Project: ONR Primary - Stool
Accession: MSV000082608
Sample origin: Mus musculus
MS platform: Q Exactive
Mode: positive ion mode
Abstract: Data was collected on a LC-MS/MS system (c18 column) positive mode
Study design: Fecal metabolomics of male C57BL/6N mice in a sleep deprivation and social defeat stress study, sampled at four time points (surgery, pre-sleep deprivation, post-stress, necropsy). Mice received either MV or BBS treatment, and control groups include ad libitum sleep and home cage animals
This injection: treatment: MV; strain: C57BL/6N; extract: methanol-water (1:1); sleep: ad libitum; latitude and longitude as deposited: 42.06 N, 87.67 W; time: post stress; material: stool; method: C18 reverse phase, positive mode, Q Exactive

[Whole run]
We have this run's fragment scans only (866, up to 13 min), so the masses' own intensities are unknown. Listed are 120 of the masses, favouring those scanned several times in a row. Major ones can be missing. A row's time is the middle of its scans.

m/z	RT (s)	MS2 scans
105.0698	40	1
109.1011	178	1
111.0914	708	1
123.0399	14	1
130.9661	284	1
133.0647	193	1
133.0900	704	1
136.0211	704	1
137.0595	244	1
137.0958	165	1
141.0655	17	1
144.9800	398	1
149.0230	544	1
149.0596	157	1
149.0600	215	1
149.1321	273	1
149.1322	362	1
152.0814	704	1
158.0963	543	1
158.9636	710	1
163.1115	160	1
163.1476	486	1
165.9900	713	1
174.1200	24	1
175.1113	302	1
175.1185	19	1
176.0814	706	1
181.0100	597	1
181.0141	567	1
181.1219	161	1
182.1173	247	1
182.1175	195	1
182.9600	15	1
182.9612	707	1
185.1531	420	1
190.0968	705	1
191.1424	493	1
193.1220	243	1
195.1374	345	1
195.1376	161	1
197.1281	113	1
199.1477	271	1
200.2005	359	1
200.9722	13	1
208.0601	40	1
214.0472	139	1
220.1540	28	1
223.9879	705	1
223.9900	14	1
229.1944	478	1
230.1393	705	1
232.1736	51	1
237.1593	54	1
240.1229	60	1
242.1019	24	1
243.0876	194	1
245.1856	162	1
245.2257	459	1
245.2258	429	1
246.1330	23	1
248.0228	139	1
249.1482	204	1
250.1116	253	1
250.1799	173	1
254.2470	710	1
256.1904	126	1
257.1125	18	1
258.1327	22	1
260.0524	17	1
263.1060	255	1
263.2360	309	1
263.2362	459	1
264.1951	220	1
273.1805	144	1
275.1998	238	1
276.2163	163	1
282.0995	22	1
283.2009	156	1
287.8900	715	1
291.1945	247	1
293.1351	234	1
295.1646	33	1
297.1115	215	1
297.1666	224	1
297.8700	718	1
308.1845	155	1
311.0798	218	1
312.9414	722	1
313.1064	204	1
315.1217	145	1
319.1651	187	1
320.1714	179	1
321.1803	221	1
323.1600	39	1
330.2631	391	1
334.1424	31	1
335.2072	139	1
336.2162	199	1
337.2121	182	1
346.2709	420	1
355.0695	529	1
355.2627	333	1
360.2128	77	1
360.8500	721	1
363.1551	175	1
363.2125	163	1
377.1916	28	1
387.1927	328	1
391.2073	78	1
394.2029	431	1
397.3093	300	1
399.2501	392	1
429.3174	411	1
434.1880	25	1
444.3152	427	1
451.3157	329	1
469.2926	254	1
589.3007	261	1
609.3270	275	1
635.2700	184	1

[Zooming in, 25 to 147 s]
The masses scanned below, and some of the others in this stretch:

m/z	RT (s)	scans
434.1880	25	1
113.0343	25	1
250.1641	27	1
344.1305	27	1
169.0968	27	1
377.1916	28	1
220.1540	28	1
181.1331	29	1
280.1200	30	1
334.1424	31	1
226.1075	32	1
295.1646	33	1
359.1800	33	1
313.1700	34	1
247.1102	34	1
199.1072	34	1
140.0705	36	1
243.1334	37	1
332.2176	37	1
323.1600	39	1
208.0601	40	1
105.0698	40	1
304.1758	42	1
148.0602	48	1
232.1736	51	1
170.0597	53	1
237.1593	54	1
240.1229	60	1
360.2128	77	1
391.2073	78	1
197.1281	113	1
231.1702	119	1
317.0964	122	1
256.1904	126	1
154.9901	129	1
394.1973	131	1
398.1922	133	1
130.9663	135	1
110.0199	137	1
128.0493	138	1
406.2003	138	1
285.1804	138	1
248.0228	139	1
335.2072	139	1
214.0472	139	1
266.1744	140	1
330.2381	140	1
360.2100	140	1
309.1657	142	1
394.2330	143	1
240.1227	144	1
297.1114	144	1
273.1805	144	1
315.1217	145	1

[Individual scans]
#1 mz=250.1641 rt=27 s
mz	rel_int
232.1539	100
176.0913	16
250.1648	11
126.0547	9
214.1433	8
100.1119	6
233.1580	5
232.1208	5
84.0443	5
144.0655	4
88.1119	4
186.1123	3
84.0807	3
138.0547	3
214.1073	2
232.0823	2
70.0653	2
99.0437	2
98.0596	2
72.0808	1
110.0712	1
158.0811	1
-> Likely formula C11H23NO5 ([M+H]+, ion C11H24NO5+). Estimated probability 0.97. Likely class: Organooxygen compounds.
Ranked candidates for C11H23NO5 [M+H]+:
- 3-[butyl(methyl)amino]-6-(hydroxymethyl)oxane-2,4,5-triol, CCCCN(C)C1C(O)OC(CO)C(O)C1O 0.24
- 3,4,5,6-tetrahydroxy-2-(pentylamino)hexanal, CCCCCNC(C=O)C(O)C(O)C(O)CO 0.11
- CCC(C)N(C)C1C(O)OC(CO)C(O)C1O 0.04
- none of these 0.61
Annotated peaks:
- 250.1648 C11H24NO5+ precursor
- 232.1539 C11H22NO4+ (loss of H2O)
- 214.1433 C11H20NO3+ (loss of 2 H2O)
- 176.0913 C7H14NO4+ (loss of C4H10O)
- 126.0547 C6H8NO2+
- 100.1119 C6H14N+ (loss of C5H10O5)
- 84.0443 C4H6NO+

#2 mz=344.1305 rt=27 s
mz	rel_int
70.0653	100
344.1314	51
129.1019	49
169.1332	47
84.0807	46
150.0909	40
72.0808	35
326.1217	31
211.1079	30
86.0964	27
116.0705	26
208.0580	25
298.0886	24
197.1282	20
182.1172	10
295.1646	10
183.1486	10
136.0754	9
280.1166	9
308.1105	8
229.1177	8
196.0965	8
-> Ion formula C13H23NNaO8+; adduct and structure open. This ion alone may not settle the call. Estimated probability 0.91.
Annotated peaks:
- 344.1314 C13H23NNaO8+ precursor
- 326.1217 C13H21NNaO7+ (loss of H2O)
- 298.0886 C11H17NNaO7+ (loss of C2H6O)
- 208.0580 C8H11NNaO4+ (loss of C5H12O4)
- 196.0965 C10H14NO3+
- 182.1172 C10H16NO2+ (loss of C3H7NaO6)
- 150.0909 C9H12NO+
- 136.0754 C8H10NO+
- 116.0705 C5H10NO2+
- 86.0964 C5H12N+
- 84.0807 C5H10N+
- 72.0808 C4H10N+
- 70.0653 C4H8N+

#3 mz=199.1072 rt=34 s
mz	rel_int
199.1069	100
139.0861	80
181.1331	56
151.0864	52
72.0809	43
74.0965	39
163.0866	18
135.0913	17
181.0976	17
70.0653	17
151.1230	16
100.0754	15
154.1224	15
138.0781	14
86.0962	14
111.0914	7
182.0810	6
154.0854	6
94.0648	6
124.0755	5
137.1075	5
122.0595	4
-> Likely formula C9H14N2O3 ([M+H]+, ion C9H15N2O3+). Estimated probability 0.81.
Annotated peaks:
- 199.1069 C9H15N2O3+ precursor
- 182.0810 C9H12NO3+ (loss of NH3)
- 181.0976 C9H13N2O2+ (loss of H2O)
- 163.0866 C9H11N2O+ (loss of 2 H2O)
- 154.0854 C8H12NO2+ (loss of CH3NO)
- 151.0864 C8H11N2O+ (loss of CH4O2)
- 139.0861 C7H11N2O+ (loss of C2H4O2)
- 138.0781 C7H10N2O+•
- 137.1075 C8H13N2+ (loss of CH2O3)
- 135.0913 C8H11N2+ (loss of CH2O2 + H2O)
- 124.0755 C7H10NO+ (loss of C2H5NO2)
- 122.0595 C7H8NO+ (loss of C2H7NO2)
- 111.0914 C6H11N2+ (loss of C3H4O3)
- 100.0754 C5H10NO+ (loss of C4H5NO2)
- 94.0648 C6H8N+ (loss of C3H7NO3)
- 86.0962 C5H12N+ (loss of C4H3NO3)
- 74.0965 C4H12N+ (loss of C5H3NO3)
- 72.0809 C4H10N+ (loss of C5H5NO3)
- 70.0653 C4H8N+ (loss of C5H7NO3)

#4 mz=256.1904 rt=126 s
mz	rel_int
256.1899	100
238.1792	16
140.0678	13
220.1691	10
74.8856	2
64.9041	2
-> Ion formula C14H26NO3+; adduct and structure open. Estimated probability 0.97.
Ranked candidates for C14H25NO3 [M+H]+:
- C=C(C)C1CCC(C)(O)C([N+]2([O-])CCOCC2)C1 0.12
- 3-[(3S,4S)-3-hydroxy-4,5-dimethyl-2-oxohexyl]azepan-2-one, CC(C)C(C)C(O)C(=O)CC1CCCCNC1=O 0.03
- none of these 0.85
Annotated peaks:
- 256.1899 C14H26NO3+ precursor
- 238.1792 C14H24NO2+ (loss of H2O)
- 220.1691 C14H22NO+ (loss of 2 H2O)

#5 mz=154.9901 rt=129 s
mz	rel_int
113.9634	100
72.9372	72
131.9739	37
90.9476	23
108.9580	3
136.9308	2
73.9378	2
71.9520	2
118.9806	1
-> Reads as inorganic or metal-containing ion. Estimated probability 0.80.

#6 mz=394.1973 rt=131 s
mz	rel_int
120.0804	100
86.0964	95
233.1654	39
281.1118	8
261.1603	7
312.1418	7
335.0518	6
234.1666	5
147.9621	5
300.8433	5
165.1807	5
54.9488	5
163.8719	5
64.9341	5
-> [M+H]+ of C19H27N3O6; a weak lead is Ile-Phe-Asp, CCC(C)C(N)C(=O)NC(Cc1ccccc1)C(=O)NC(CC(=O)O)C(=O)O or something close to it. Estimated probability 0.50. Likely class: Carboxylic acids and derivatives.
Annotated peaks:
- 281.1118 C13H17N2O5+ (loss of C6H11NO)
- 261.1603 C15H21N2O2+ (loss of C4H7NO4)
- 233.1654 C14H21N2O+ (loss of C5H7NO5)
- 120.0804 C8H10N+
- 86.0964 C5H12N+

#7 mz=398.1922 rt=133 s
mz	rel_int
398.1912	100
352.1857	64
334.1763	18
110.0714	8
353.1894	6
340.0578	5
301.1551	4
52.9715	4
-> Best ion formula, uncertain: C16H33NO8P+. This scan alone may not settle the call.

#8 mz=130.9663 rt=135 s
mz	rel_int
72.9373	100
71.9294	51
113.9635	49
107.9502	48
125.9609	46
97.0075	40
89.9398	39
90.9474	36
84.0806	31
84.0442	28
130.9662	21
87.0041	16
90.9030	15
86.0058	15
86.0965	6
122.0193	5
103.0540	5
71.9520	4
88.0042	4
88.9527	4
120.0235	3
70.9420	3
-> Reads as inorganic or metal-containing ion. Estimated probability 0.80.

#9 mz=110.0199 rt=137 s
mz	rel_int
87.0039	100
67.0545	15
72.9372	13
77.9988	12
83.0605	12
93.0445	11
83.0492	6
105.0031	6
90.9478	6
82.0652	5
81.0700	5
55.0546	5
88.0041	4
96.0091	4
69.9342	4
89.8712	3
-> Reads as inorganic or metal-containing ion. This scan alone may not settle the call. Estimated probability 0.89.

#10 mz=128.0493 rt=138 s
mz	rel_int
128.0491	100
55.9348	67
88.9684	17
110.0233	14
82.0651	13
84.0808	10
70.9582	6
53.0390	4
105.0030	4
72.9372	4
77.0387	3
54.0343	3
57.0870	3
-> Ion formula C9H6N+; adduct and structure open. This ion alone may not settle the call.

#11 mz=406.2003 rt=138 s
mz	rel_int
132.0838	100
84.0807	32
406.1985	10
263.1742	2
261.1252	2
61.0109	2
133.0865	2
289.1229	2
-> Best ion formula, uncertain: C17H32N3O6S+. Estimated probability 0.63.
Ranked candidates for C17H31N3O6S [M+H]+:
- CSCCC(C(=O)NC(CCC(=O)O)C(=O)NC(C(=O)O)C(C)C)N(C)C (in silico) 0.11
- none of these 0.89
Annotated peaks:
- 406.1985 C17H32N3O6S+ precursor
- 132.0838 C6H14NS+
- 84.0807 C5H10N+

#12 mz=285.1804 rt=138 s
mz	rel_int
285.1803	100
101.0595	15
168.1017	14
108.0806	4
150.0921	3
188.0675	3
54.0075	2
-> Best ion formula, uncertain: C14H25N2O4+. The call may need more than this one scan. Estimated probability 0.63.
Annotated peaks:
- 285.1803 C14H25N2O4+ precursor
- 168.1017 C9H14NO2+ (loss of C5H11NO2)
- 150.0921 C9H12NO+ (loss of C5H13NO3)
- 108.0806 C7H10N+ (loss of C7H15NO4)
- 101.0595 C5H9O2+ (loss of C9H16N2O2)

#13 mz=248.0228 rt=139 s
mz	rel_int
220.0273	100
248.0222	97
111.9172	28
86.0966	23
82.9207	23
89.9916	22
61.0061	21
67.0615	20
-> Probably not a sample metabolite as such: calcium adduct ion, CaC10H10NO4+. This scan alone may not settle the call. Estimated probability 0.80.

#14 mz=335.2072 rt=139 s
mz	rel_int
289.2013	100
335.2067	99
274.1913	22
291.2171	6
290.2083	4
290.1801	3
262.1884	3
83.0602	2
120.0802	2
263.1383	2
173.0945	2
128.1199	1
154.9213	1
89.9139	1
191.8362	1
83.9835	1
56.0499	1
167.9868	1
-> Ranked ion formulas (unconfirmed): C17H27N4O3+, score 0.88. Top candidate: [M+H]+ of C17H26N4O3. Under C17H27N4O3+: assigned ions: 291.2171 C16H27N4O+, 289.2013 C16H25N4O+, 274.1913 C16H24N3O+. Mass differences fit CH2O2 to 289.2013.

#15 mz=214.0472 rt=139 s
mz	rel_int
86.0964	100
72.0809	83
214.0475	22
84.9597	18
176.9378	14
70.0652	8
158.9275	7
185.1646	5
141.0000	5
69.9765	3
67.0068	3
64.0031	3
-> Best ion formula, uncertain: C10H9NNaO3+. This ion alone may not settle the call. Much of the strong signal is not assigned to this ion.

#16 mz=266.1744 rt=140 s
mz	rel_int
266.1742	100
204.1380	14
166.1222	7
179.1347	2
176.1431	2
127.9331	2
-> Likely formula C15H23NO3 ([M+H]+, ion C15H24NO3+). Estimated probability 0.85.
Annotated peaks:
- 266.1742 C15H24NO3+ precursor
- 204.1380 C13H18NO+ (loss of C2H6O2)
- 176.1431 C12H18N+ (loss of C3H6O3)
- 166.1222 C10H16NO+ (loss of C5H8O2)

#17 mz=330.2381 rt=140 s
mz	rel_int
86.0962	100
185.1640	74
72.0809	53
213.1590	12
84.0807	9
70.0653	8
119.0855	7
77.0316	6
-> Likely formula C16H31N3O4 ([M+H]+, ion C16H32N3O4+). Estimated probability 0.98.
Ranked candidates for C16H31N3O4 [M+H]+:
- Leu-Val-Val, CC(C)CC(N)C(=O)NC(C(=O)NC(C(=O)O)C(C)C)C(C)C 0.11
- Ile-Val-Val, CCC(C)C(N)C(=O)NC(C(=O)NC(C(=O)O)C(C)C)C(C)C 0.05
- Val-Ile-Val, CCC(C)C(NC(=O)C(N)C(C)C)C(=O)NC(C(=O)O)C(C)C 0.05
- Val-Leu-Val, CC(C)CC(NC(=O)C(N)C(C)C)C(=O)NC(C(=O)O)C(C)C 0.03
- none of these 0.76
Annotated peaks:
- 213.1590 C11H21N2O2+ (loss of C5H11NO2)
- 185.1640 C10H21N2O+ (loss of C6H11NO3)
- 119.0855 C9H11+
- 86.0962 C5H12N+
- 84.0807 C5H10N+
- 72.0809 C4H10N+
- 70.0653 C4H8N+

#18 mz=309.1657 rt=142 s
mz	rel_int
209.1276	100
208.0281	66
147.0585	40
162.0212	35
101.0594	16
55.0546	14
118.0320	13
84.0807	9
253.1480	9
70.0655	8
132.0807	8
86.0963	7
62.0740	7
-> Best ion formula, uncertain: C12H25N2O7+. The call may need more than this one scan.

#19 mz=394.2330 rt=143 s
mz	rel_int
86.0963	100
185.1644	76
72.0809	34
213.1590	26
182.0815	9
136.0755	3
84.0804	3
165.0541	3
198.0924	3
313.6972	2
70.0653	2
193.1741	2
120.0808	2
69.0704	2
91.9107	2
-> [M+H]+ of C20H31N3O5; a weak lead is Leu-Val-Tyr, CC(C)CC(N)C(=O)NC(C(=O)NC(Cc1ccc(O)cc1)C(=O)O)C(C)C or something close to it. Estimated probability 0.52.
Ranked candidates for C20H31N3O5 [M+H]+:
- Leu-Val-Tyr, CC(C)CC(N)C(=O)NC(C(=O)NC(Cc1ccc(O)cc1)C(=O)O)C(C)C 0.41
- Ile-Val-Tyr, CCC(C)C(N)C(=O)NC(C(=O)NC(Cc1ccc(O)cc1)C(=O)O)C(C)C 0.12
- none of these 0.47
Annotated peaks:
- 213.1590 C11H21N2O2+ (loss of C9H11NO3)
- 185.1644 C10H21N2O+
- 182.0815 C9H12NO3+
- 86.0963 C5H12N+
- 72.0809 C4H10N+

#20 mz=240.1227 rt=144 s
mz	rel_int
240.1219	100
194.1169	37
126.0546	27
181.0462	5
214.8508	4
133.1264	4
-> Likely formula C12H17NO4 ([M+H]+, ion C12H18NO4+). Estimated probability 0.75.
Annotated peaks:
- 240.1219 C12H18NO4+ precursor
- 194.1169 C11H16NO2+ (loss of CH2O2)
- 126.0546 C6H8NO2+ (loss of C6H10O2)

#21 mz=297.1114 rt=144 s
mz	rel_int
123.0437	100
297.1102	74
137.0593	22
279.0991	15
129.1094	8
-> Best ion formula, uncertain: C18H17O4+. Estimated probability 0.88.
Annotated peaks:
- 297.1102 C18H17O4+ precursor
- 137.0593 C8H9O2+ (loss of C10H8O2)
- 123.0437 C7H7O2+ (loss of C11H10O2)

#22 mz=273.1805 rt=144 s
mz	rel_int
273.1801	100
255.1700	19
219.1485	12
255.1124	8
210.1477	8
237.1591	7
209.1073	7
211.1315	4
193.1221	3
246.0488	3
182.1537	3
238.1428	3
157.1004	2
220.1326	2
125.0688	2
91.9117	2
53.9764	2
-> Best ion formula, uncertain: C13H25N2O4+. Estimated probability 0.50.
Annotated peaks:
- 273.1801 C13H25N2O4+ precursor
- 255.1700 C13H23N2O3+ (loss of H2O)
- 238.1428 C13H20NO3+ (loss of H2O + NH3)
- 237.1591 C13H21N2O2+ (loss of 2 H2O)
- 220.1326 C13H18NO2+ (loss of 2 H2O + NH3)
- 219.1485 C13H19N2O+ (loss of 3 H2O)
- 210.1477 C12H20NO2+ (loss of CH5NO2)
- 193.1221 C12H17O2+
- 182.1537 C11H20NO+ (loss of C2H5NO3)
- 157.1004 C12H13+

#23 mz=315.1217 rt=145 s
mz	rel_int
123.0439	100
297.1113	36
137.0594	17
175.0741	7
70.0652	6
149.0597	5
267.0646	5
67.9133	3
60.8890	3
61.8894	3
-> Likely formula C18H18O5 ([M+H]+, ion C18H19O5+). Estimated probability 0.74.
Annotated peaks:
- 297.1113 C18H17O4+ (loss of H2O)
- 267.0646 C16H11O4+
- 175.0741 C11H11O2+ (loss of C7H8O3)
- 149.0597 C9H9O2+ (loss of C9H10O3)
- 137.0594 C8H9O2+ (loss of C10H10O3)
- 123.0439 C7H7O2+ (loss of C11H12O3)

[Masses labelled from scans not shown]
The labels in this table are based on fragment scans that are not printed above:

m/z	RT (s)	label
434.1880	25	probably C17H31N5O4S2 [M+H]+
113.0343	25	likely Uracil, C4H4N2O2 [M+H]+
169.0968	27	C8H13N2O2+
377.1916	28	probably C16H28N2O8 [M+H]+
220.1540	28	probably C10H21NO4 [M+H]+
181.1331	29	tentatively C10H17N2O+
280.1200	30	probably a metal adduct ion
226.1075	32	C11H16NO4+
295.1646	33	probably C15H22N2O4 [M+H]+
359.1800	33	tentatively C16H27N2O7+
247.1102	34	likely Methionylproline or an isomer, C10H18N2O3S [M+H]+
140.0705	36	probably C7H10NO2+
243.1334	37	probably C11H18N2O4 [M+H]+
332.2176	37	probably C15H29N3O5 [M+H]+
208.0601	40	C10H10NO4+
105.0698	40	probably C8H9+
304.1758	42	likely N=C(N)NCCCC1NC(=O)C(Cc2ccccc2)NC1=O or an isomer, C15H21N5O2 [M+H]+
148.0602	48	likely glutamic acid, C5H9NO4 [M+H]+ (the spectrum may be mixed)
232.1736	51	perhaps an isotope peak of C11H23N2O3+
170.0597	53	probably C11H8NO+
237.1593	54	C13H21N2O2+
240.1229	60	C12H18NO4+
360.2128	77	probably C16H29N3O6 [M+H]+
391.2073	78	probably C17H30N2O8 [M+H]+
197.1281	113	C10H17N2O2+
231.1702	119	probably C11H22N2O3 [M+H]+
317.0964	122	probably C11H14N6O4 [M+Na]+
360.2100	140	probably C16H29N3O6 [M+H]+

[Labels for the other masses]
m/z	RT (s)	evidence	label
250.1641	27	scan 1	probably C11H23NO5 [M+H]+
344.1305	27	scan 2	probably C13H23NNaO8+
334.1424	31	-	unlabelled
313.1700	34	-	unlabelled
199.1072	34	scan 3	probably C9H14N2O3 [M+H]+
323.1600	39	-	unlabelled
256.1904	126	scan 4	C14H26NO3+
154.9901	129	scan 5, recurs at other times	probably an inorganic or metal-containing ion (perhaps background, or a peak's tail)
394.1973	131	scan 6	tentatively Ile-Phe-Asp or an isomer, C19H27N3O6 [M+H]+
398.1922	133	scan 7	tentatively C16H33NO8P+
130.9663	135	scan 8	probably an inorganic or metal-containing ion
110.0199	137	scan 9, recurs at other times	probably an inorganic or metal-containing ion (perhaps background, or a peak's tail)
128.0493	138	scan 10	probably C9H6N+
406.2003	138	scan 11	tentatively C17H32N3O6S+
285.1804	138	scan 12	tentatively C14H25N2O4+
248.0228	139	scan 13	probably a calcium adduct ion
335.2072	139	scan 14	unlabelled
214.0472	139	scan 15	tentatively C10H9NNaO3+ (the spectrum may be mixed)
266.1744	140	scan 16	probably C15H23NO3 [M+H]+
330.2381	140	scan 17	probably C16H31N3O4 [M+H]+
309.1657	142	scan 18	tentatively C12H25N2O7+
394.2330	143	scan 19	tentatively Leu-Val-Tyr or an isomer, C20H31N3O5 [M+H]+
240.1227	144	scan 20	probably C12H17NO4 [M+H]+
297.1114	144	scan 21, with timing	probably [M+H-H2O]+ of the molecule that gives 315.1217 (C18H18O5)
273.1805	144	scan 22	tentatively C13H25N2O4+
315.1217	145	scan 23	probably C18H18O5 [M+H]+

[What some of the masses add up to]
- At 145 s, 2 masses probably come from one molecule, C18H18O5: 315.1217 [M+H]+ and 297.1114 [M+H-H2O]+.